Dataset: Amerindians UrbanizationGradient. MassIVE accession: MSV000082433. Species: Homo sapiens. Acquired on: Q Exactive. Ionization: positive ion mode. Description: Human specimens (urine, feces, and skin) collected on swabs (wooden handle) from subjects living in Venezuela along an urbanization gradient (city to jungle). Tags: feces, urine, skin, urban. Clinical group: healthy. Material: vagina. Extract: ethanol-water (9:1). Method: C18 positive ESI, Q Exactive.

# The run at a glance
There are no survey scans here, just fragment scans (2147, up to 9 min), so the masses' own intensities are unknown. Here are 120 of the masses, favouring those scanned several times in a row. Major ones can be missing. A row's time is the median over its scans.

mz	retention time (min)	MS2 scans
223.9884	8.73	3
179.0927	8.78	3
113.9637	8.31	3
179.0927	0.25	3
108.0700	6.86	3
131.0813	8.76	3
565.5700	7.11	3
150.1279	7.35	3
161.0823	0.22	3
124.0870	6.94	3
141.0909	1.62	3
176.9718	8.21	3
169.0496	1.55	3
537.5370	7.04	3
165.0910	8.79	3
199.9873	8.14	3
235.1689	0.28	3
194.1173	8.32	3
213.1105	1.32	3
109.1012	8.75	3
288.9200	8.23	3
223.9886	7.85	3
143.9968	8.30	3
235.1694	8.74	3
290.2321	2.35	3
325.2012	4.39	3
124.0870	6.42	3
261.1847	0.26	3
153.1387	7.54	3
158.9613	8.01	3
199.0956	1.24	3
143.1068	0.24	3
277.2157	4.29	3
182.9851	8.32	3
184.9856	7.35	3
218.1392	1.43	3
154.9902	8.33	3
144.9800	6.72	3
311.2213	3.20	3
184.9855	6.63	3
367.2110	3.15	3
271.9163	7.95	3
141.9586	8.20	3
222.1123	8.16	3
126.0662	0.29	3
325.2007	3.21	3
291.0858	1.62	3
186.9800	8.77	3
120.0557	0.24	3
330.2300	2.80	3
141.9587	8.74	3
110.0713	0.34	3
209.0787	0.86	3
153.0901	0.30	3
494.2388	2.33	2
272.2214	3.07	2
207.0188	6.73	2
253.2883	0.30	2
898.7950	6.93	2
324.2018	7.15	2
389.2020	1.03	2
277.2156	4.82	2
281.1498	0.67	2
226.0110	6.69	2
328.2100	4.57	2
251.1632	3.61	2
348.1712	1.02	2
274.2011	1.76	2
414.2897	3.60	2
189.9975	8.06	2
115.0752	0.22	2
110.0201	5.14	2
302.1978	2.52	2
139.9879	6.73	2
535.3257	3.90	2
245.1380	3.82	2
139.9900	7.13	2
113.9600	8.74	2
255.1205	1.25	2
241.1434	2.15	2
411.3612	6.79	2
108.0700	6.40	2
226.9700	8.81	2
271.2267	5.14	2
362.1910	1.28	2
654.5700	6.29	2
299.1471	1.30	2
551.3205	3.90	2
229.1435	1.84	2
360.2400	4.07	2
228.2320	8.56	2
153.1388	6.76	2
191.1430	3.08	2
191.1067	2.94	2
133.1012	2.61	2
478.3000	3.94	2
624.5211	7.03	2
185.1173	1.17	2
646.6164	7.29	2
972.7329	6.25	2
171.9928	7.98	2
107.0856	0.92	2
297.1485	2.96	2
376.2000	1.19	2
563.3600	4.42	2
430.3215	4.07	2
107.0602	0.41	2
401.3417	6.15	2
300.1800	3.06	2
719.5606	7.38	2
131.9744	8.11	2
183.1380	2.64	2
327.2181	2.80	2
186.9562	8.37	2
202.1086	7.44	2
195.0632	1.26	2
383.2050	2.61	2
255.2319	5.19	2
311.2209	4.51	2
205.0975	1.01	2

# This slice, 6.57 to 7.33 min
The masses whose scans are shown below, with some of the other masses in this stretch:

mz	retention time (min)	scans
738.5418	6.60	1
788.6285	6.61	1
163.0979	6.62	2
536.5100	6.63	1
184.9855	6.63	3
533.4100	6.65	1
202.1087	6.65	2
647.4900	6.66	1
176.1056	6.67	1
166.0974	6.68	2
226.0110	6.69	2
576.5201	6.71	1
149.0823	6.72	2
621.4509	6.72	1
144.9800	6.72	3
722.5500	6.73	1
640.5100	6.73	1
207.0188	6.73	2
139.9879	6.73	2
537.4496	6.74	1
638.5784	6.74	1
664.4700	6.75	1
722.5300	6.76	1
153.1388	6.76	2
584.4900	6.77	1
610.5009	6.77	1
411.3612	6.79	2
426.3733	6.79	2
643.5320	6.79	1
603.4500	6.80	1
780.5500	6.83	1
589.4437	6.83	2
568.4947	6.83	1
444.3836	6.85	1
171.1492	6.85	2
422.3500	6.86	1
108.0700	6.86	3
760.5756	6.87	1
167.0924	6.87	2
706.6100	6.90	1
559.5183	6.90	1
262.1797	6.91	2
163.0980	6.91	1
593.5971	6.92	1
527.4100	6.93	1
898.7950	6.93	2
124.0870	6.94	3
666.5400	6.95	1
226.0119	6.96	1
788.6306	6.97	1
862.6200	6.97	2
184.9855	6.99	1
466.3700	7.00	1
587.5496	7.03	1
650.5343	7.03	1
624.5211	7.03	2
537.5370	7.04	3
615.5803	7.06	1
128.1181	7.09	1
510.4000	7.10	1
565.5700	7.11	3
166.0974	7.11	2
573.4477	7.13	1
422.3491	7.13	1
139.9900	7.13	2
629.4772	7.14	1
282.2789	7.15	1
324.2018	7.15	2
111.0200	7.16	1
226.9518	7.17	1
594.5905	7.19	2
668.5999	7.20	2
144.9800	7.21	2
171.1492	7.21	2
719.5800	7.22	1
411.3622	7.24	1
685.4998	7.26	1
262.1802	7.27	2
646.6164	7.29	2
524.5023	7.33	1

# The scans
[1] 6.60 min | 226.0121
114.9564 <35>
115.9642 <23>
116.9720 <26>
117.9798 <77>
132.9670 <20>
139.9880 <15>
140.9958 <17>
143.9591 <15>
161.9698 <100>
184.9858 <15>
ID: Reads as inorganic or metal-containing ion.

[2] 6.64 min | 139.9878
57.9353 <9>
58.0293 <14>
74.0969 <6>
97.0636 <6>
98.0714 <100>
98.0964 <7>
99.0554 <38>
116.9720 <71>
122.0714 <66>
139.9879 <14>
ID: Reads as inorganic or metal-containing ion. This scan alone may not settle the call.

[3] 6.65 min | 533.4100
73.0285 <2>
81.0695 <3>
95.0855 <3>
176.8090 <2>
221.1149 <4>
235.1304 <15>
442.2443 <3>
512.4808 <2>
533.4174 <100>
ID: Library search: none. No formula scored well. Small ions: 95.0855 C7H11+, 81.0695 C6H9+, 73.0285 C3H5O2+.

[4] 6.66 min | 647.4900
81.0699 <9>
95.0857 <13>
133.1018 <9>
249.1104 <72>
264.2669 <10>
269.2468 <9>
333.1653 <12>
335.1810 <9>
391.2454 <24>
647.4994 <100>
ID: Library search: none. No formula scored well. Small ions: 95.0857 C7H11+, 81.0699 C6H9+.

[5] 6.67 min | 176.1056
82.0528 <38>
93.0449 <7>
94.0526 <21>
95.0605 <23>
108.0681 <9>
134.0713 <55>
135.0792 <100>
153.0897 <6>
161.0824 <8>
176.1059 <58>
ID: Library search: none. No formula scored well.

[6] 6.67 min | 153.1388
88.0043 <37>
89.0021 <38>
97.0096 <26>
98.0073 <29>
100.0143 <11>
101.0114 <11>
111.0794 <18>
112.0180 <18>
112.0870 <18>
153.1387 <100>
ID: Ion formula probably C9H17N2+. Another ion of the same compound would help confirm this. Some main peaks are unassigned, so the spectrum may be mixed.

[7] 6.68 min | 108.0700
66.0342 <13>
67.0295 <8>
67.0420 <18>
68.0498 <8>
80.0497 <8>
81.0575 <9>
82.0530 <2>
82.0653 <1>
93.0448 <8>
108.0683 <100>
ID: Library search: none. No formula scored well. Small ions: 93.0448 C5H5N2+, 80.0497 C5H6N+, 68.0498 C4H6N+, 67.0295 C3H3N2+, 66.0342 C4H4N+.

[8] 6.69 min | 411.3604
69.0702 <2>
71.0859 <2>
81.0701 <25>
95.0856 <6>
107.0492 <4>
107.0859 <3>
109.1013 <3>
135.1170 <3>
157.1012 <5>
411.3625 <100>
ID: Likely formula C29H46O ([M+H]+, ion C29H47O+). Class: Steroids and steroid derivatives.
Ranked candidates:
  0.32 Stigmasta-3,5-dien-7-one, CCC(CCC(C)C1CCC2C3C(=O)C=C4C=CCCC4(C)C3CCC12C)C(C)C as [M+H]+
  0.06 CCC(CCC(C)C1CCC2C3C(=O)C=C4CC(O)CCC4(C)C3CCC12C)C(C)C as [M+H-H2O]+
  0.04 Stigmasta-4,6-dien-3-one, CCC(CCC(C)C1CCC2C3C=CC4=CC(=O)CCC4(C)C3CCC12C)C(C)C as [M+H]+
  0.58 other
Assigned peaks:
  69.0702: C5H9+
  71.0859: C5H11+
  81.0701: C6H9+
  95.0856: C7H11+
  107.0492: C7H7O+
  107.0859: C8H11+
  109.1013: C8H13+
  135.1170: C10H15+
  157.1012: C12H13+
  411.3625: C29H47O+ precursor

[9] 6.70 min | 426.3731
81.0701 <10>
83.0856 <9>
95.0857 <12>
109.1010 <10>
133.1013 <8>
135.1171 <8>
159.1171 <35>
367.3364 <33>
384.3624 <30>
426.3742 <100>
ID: Ion formula probably C29H48NO+. Class: Steroids and steroid derivatives.
Ranked candidates:
  0.07 CC(=O)NC1CCC2(C)C(=CC=C3C2CCC2(C)C3CCC2C(C)CCCC(C)C)C1 as [M+H]+
  0.04 CC(=O)NC1CC2C3CCC(C(C)CCCC(C)C)C3(C)CCC2C2(C)CCC(O)CC12O as [M+H-2H2O]+
  0.89 other
Assigned peaks:
  81.0701: C6H9+
  83.0856: C6H11+
  95.0857: C7H11+
  109.1010: C8H13+
  135.1171: C10H15+
  159.1171: C12H15+
  367.3364: C27H43+ (C2H5NO lost)
  384.3624: C27H46N+ (C2H2O lost)
  426.3742: C29H48NO+ precursor

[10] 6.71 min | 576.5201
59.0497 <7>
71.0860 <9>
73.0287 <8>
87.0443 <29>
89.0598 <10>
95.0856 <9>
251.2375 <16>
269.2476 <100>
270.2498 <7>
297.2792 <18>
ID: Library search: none. Formula candidates: C33H70NO6+, score 0.71. The first would be C33H66O6 as [M+NH4]+. Under C33H70NO6+: fragment formulas: 297.2792 C19H37O2+, 269.2476 C17H33O2+, 251.2375 C17H31O+, 95.0856 C7H11+, 87.0443 C4H7O2+, 73.0287 C3H5O2+, 71.0860 C5H11+, 59.0497 C3H7O+.

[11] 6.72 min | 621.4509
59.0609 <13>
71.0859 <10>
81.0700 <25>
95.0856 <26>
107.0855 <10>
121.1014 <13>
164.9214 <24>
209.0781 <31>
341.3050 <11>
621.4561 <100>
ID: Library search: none. No formula scored well. Small ions: 107.0855 C8H11+, 95.0856 C7H11+, 81.0700 C6H9+, 71.0859 C5H11+, 59.0609 C2H7N2+.

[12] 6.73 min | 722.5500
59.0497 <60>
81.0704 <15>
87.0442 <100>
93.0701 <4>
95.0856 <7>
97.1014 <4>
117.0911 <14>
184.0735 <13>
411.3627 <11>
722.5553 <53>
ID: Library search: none. Formula candidates: C42H77NO6P+, score 0.39. Small ions: 95.0856 C7H11+, 87.0442 C4H7O2+, 81.0704 C6H9+, 59.0497 C3H7O+.

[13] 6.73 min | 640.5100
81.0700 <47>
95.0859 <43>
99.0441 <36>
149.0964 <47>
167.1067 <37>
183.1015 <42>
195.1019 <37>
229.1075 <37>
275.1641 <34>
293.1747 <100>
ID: Ion formula probably C37H70NO7+. This scan alone may not settle the call.
Assigned peaks:
  81.0700: C6H9+
  95.0859: C7H11+
  99.0441: C5H7O2+
  149.0964: C10H13O+
  167.1067: C10H15O2+
  183.1015: C10H15O3+
  195.1019: C11H15O3+
  229.1075: C11H17O5+
  275.1641: C17H23O3+
  293.1747: C17H25O4+

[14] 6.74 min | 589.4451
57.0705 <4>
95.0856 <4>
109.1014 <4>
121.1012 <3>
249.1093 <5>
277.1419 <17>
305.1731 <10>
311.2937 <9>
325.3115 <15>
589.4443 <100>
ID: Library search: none. No formula scored well. Small ions: 109.1014 C8H13+, 95.0856 C7H11+, 57.0705 C4H9+.

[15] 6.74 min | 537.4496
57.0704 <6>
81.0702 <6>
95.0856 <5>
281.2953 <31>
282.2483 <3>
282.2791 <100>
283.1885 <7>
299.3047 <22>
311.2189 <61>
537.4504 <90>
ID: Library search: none. No formula scored well. Small ions: 95.0856 C7H11+, 81.0702 C6H9+, 57.0704 C4H9+.

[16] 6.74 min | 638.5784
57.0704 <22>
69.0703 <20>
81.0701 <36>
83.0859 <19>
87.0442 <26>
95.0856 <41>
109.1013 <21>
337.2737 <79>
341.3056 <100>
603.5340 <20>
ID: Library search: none. No formula scored well. Small ions: 109.1013 C8H13+, 95.0856 C7H11+, 87.0442 C4H7O2+, 83.0859 C6H11+, 81.0701 C6H9+, 69.0703 C5H9+, 57.0704 C4H9+.

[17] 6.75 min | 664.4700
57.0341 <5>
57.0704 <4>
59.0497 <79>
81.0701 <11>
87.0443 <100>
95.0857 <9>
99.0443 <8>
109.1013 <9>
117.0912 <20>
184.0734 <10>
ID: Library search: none. Formula candidates: C38H67NO6P+, score 0.44. Small ions: 109.1013 C8H13+, 95.0857 C7H11+, 87.0443 C4H7O2+, 81.0701 C6H9+, 59.0497 C3H7O+.

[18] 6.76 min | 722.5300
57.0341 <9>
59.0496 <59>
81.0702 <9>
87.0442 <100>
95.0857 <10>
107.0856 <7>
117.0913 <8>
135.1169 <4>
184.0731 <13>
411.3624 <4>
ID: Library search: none. No formula scored well. Small ions: 107.0856 C8H11+, 95.0857 C7H11+, 87.0442 C4H7O2+, 81.0702 C6H9+, 59.0496 C3H7O+, 57.0341 C3H5O+.

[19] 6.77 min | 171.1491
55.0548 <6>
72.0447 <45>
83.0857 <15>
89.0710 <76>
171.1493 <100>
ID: Likely formula C9H18N2O ([M+H]+, ion C9H19N2O+).
Ranked candidates for C9H18N2O [M+H]+:
  0.28 3-Cyclohexyl-1,1-dimethylurea, CN(C)C(=O)NC1CCCCC1
  0.72 other
Assigned peaks:
  55.0548: C4H7+
  72.0447: C3H6NO+ (C6H13N lost)
  83.0857: C6H11+ (C3H8N2O lost)
  89.0710: C3H9N2O+ (C6H10 lost)
  171.1493: C9H19N2O+ precursor

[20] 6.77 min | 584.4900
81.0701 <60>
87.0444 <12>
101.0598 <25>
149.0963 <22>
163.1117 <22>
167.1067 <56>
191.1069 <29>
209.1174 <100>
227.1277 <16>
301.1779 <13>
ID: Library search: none. Formula candidates: C34H66NO6+, score 0.85. The first would be C34H62O6 as [M+NH4]+. Under C34H66NO6+: assigned product ions: 227.1277 C12H19O4+, 209.1174 C12H17O3+, 191.1069 C12H15O2+, 167.1067 C10H15O2+, 163.1117 C11H15O+, 149.0963 C10H13O+, 101.0598 C5H9O2+, 87.0444 C4H7O2+, 81.0701 C6H9+.

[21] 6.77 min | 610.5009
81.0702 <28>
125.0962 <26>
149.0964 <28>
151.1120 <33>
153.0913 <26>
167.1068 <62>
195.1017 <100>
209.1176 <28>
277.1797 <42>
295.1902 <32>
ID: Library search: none. Formula candidates: C36H68NO6+, score 0.17. Small ions: 81.0702 C6H9+.

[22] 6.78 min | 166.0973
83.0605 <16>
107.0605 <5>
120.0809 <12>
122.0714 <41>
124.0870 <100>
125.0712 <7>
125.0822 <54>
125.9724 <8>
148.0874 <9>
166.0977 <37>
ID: Likely formula C8H11N3O ([M+H]+, ion C8H12N3O+).
Ranked candidates for C8H11N3O [M+H]+:
  0.05 N-[(2-methylpyrimidin-4-yl)methyl]acetamide, CC(=O)NCc1ccnc(C)n1
  0.05 CC(=O)Cc1cnc(C)nc1N (in silico)
  0.03 Cc1ncc(CCC=O)c(N)n1 (in silico)
  0.87 other
Assigned peaks:
  83.0605: C4H7N2+ (C4H5NO lost)
  107.0605: C6H7N2+ (C2H5NO lost)
  122.0714: C6H8N3+ (C2H4O lost)
  124.0870: C6H10N3+ (C2H2O lost)
  125.0712: C6H9N2O+ (C2H3N lost)
  148.0874: C8H10N3+ (H2O lost)
  166.0977: C8H12N3O+ precursor

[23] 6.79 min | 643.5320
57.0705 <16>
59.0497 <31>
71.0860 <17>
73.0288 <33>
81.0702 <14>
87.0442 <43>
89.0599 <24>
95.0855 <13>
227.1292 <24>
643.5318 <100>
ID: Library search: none. No formula scored well. Small ions: 95.0855 C7H11+, 89.0599 C4H9O2+, 87.0442 C4H7O2+, 81.0702 C6H9+, 73.0288 C3H5O2+, 71.0860 C5H11+, 59.0497 C3H7O+, 57.0705 C4H9+. Commonly read as 89.0599 (polyethylene glycol unit), though other structures fit.

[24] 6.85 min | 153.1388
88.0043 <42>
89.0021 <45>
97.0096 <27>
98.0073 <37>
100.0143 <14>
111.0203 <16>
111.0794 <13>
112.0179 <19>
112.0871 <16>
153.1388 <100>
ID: Ion formula C9H17N2+; adduct and structure open. Another ion of the same compound would help confirm this. Some main peaks are unassigned, so the spectrum may be mixed.

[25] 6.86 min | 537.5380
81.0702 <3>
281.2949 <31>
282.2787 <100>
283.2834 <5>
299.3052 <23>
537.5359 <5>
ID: Likely N-[2-(hexadecanoylamino)ethyl]hexadecanamide, CCCCCCCCCCCCCCCC(=O)NCCNC(=O)CCCCCCCCCCCCCCC or a close isomer (C34H68N2O2, [M+H]+). Class: Fatty Acyls.
Assigned peaks:
  281.2949: C18H37N2+
  282.2787: C18H36NO+
  299.3052: C18H39N2O+
  537.5359: C34H69N2O2+ precursor

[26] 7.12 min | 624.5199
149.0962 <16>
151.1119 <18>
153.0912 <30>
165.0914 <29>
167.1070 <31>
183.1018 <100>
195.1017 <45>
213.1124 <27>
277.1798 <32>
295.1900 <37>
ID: Ion formula probably C37H70NO6+.
Assigned peaks:
  149.0962: C10H13O+
  151.1119: C10H15O+
  153.0912: C9H13O2+
  165.0914: C10H13O2+
  167.1070: C10H15O2+
  183.1018: C10H15O3+
  195.1017: C11H15O3+
  213.1124: C11H17O4+
  277.1798: C17H25O3+
  295.1900: C17H27O4+

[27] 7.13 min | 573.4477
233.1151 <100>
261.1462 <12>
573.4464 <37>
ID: Ion formula probably C34H62NaO5+. Another ion of the same compound would help confirm this.
Assigned peaks:
  233.1151: C12H18NaO3+
  261.1462: C14H22NaO3+
  573.4464: C34H62NaO5+ precursor

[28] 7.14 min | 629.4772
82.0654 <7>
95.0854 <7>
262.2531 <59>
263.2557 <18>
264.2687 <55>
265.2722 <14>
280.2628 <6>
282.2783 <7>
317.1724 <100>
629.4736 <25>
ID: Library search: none. No formula scored well. Small ions: 95.0854 C7H11+, 82.0654 C5H8N+.

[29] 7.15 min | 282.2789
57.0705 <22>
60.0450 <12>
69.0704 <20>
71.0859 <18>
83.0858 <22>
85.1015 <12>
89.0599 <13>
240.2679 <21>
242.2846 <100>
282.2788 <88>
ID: Ion formula probably C18H36NO+. Possibly formed in the source.
Assigned peaks:
  57.0705: C4H9+
  60.0450: C2H6NO+
  69.0704: C5H9+
  71.0859: C5H11+
  83.0858: C6H11+
  85.1015: C6H13+
  240.2679: C16H34N+ (C2H2O lost)
  282.2788: C18H36NO+ precursor

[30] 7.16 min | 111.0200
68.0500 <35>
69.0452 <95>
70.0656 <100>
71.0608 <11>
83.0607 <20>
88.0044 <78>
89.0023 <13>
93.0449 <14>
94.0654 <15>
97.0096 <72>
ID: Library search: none. No formula scored well.

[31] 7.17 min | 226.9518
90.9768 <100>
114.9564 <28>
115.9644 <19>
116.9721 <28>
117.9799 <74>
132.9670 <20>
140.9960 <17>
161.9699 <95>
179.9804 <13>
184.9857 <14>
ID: Reads as salt cluster ion.

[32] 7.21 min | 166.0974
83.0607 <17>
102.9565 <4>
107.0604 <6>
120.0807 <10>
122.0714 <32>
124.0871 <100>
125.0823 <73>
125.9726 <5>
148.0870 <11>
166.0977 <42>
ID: Likely formula C8H11N3O ([M+H]+, ion C8H12N3O+).
Ranked candidates for C8H11N3O [M+H]+:
  0.05 N-[(2-methylpyrimidin-4-yl)methyl]acetamide, CC(=O)NCc1ccnc(C)n1
  0.05 CC(=O)Cc1cnc(C)nc1N (in silico)
  0.03 Cc1ncc(CCC=O)c(N)n1 (in silico)
  0.87 other
Assigned peaks:
  83.0607: C4H7N2+ (C4H5NO lost)
  107.0604: C6H7N2+ (C2H5NO lost)
  122.0714: C6H8N3+ (C2H4O lost)
  124.0871: C6H10N3+ (C2H2O lost)
  148.0870: C8H10N3+ (H2O lost)
  166.0977: C8H12N3O+ precursor

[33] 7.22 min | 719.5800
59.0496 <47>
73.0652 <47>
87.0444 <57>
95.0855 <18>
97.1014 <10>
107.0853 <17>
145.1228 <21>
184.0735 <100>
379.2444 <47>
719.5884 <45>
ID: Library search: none. No formula scored well. Small ions: 145.1228 C8H17O2+, 107.0853 C8H11+, 97.1014 C7H13+, 95.0855 C7H11+, 87.0444 C4H7O2+, 73.0652 C4H9O+, 59.0496 C3H7O+.

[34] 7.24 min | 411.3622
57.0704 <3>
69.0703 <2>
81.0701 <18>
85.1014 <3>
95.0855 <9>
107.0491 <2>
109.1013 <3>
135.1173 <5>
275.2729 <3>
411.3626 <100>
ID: Likely formula C29H46O ([M+H]+, ion C29H47O+). Class: Steroids and steroid derivatives.
Ranked candidates:
  0.32 Stigmasta-3,5-dien-7-one, CCC(CCC(C)C1CCC2C3C(=O)C=C4C=CCCC4(C)C3CCC12C)C(C)C as [M+H]+
  0.06 CCC(CCC(C)C1CCC2C3C(=O)C=C4CC(O)CCC4(C)C3CCC12C)C(C)C as [M+H-H2O]+
  0.04 Stigmasta-4,6-dien-3-one, CCC(CCC(C)C1CCC2C3C=CC4=CC(=O)CCC4(C)C3CCC12C)C(C)C as [M+H]+
  0.58 other
Assigned peaks:
  57.0704: C4H9+
  69.0703: C5H9+
  81.0701: C6H9+
  85.1014: C6H13+
  95.0855: C7H11+
  107.0491: C7H7O+
  109.1013: C8H13+
  135.1173: C10H15+
  275.2729: C20H35+
  411.3626: C29H47O+ precursor

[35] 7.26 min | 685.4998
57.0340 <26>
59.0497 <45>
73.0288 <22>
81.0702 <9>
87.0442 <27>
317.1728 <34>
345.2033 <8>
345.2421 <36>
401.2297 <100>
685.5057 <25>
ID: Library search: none. No formula scored well. Small ions: 87.0442 C4H7O2+, 81.0702 C6H9+, 73.0288 C3H5O2+, 59.0497 C3H7O+, 57.0340 C3H5O+.

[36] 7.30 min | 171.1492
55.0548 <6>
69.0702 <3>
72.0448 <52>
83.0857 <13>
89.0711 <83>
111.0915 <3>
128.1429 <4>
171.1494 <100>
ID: Likely formula C9H18N2O ([M+H]+, ion C9H19N2O+).
Ranked candidates for C9H18N2O [M+H]+:
  0.28 3-Cyclohexyl-1,1-dimethylurea, CN(C)C(=O)NC1CCCCC1
  0.72 other
Assigned peaks:
  55.0548: C4H7+
  72.0448: C3H6NO+ (C6H13N lost)
  83.0857: C6H11+ (C3H8N2O lost)
  89.0711: C3H9N2O+ (C6H10 lost)
  128.1429: C8H18N+ (HNCO lost)
  171.1494: C9H19N2O+ precursor

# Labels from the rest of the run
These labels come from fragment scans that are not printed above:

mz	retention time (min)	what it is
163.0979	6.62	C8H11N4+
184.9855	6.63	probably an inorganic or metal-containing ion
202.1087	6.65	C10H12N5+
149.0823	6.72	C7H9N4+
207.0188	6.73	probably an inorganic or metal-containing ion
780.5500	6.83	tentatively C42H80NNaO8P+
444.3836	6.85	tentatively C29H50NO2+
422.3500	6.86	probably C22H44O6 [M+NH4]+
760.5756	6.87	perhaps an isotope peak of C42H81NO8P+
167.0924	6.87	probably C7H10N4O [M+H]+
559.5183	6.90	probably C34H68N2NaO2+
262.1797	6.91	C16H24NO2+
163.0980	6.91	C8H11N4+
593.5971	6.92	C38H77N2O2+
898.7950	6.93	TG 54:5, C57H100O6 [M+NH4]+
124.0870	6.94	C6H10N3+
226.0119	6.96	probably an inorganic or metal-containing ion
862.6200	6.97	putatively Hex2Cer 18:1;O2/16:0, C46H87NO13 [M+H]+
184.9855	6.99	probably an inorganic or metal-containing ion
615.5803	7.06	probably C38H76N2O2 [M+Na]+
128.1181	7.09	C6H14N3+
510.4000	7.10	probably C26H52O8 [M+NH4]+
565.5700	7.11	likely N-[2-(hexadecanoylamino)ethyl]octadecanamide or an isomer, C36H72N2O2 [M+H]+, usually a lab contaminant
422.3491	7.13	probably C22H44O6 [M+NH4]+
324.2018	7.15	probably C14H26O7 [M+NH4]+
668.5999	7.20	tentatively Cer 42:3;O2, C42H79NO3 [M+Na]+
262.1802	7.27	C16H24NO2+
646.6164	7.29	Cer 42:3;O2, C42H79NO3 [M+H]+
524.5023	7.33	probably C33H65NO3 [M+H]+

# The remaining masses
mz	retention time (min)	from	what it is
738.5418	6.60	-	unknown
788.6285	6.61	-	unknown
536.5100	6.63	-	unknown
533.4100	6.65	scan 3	unknown
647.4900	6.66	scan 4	unknown
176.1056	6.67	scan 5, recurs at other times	unknown (perhaps background, or a peak's tail)
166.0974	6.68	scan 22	probably C8H11N3O [M+H]+
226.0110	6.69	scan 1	probably an inorganic or metal-containing ion
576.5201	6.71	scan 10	unknown
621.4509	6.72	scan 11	unknown
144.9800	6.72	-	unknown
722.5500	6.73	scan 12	unknown
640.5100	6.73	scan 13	tentatively C37H70NO7+
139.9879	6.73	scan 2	probably an inorganic or metal-containing ion
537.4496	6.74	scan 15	unknown
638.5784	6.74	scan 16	unknown
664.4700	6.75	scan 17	unknown
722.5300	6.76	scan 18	unknown
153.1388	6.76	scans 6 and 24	tentatively C9H17N2+ (the spectrum may be mixed)
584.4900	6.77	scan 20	unknown
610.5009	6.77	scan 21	unknown
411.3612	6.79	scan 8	probably C29H46O [M+H]+
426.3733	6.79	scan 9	tentatively C29H48NO+
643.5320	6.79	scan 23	unknown
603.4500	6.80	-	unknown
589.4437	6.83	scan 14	unknown
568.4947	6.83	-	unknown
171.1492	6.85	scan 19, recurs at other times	probably C9H18N2O [M+H]+ (perhaps background, or a peak's tail)
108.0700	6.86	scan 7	unknown
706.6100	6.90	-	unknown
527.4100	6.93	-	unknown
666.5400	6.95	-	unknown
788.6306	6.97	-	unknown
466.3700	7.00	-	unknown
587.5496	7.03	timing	probably [M+Na]+ of the molecule that gives 565.5700 (likely N-[2-(hexadecanoylamino)ethyl]octadecanamide or an isomer), usually a lab contaminant
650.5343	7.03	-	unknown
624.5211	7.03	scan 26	tentatively C37H70NO6+
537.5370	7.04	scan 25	likely N-[2-(hexadecanoylamino)ethyl]hexadecanamide or an isomer, C34H68N2O2 [M+H]+, usually a lab contaminant
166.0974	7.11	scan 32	probably C8H11N3O [M+H]+
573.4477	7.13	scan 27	tentatively C34H62NaO5+
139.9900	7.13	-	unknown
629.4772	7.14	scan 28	unknown
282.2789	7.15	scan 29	tentatively C18H36NO+
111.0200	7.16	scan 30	unknown
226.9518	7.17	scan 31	probably a salt cluster ion
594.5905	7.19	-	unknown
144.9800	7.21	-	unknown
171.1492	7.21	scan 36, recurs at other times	probably C9H18N2O [M+H]+ (perhaps background, or a peak's tail)
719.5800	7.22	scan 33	unknown
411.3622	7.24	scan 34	probably C29H46O [M+H]+
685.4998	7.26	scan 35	unknown

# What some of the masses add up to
- At 7.11 min, 2 masses probably come from one molecule, likely N-[2-(hexadecanoylamino)ethyl]octadecanamide or an isomer (C36H72N2O2), usually a lab contaminant: 565.5700 [M+H]+ and 587.5496 [M+Na]+.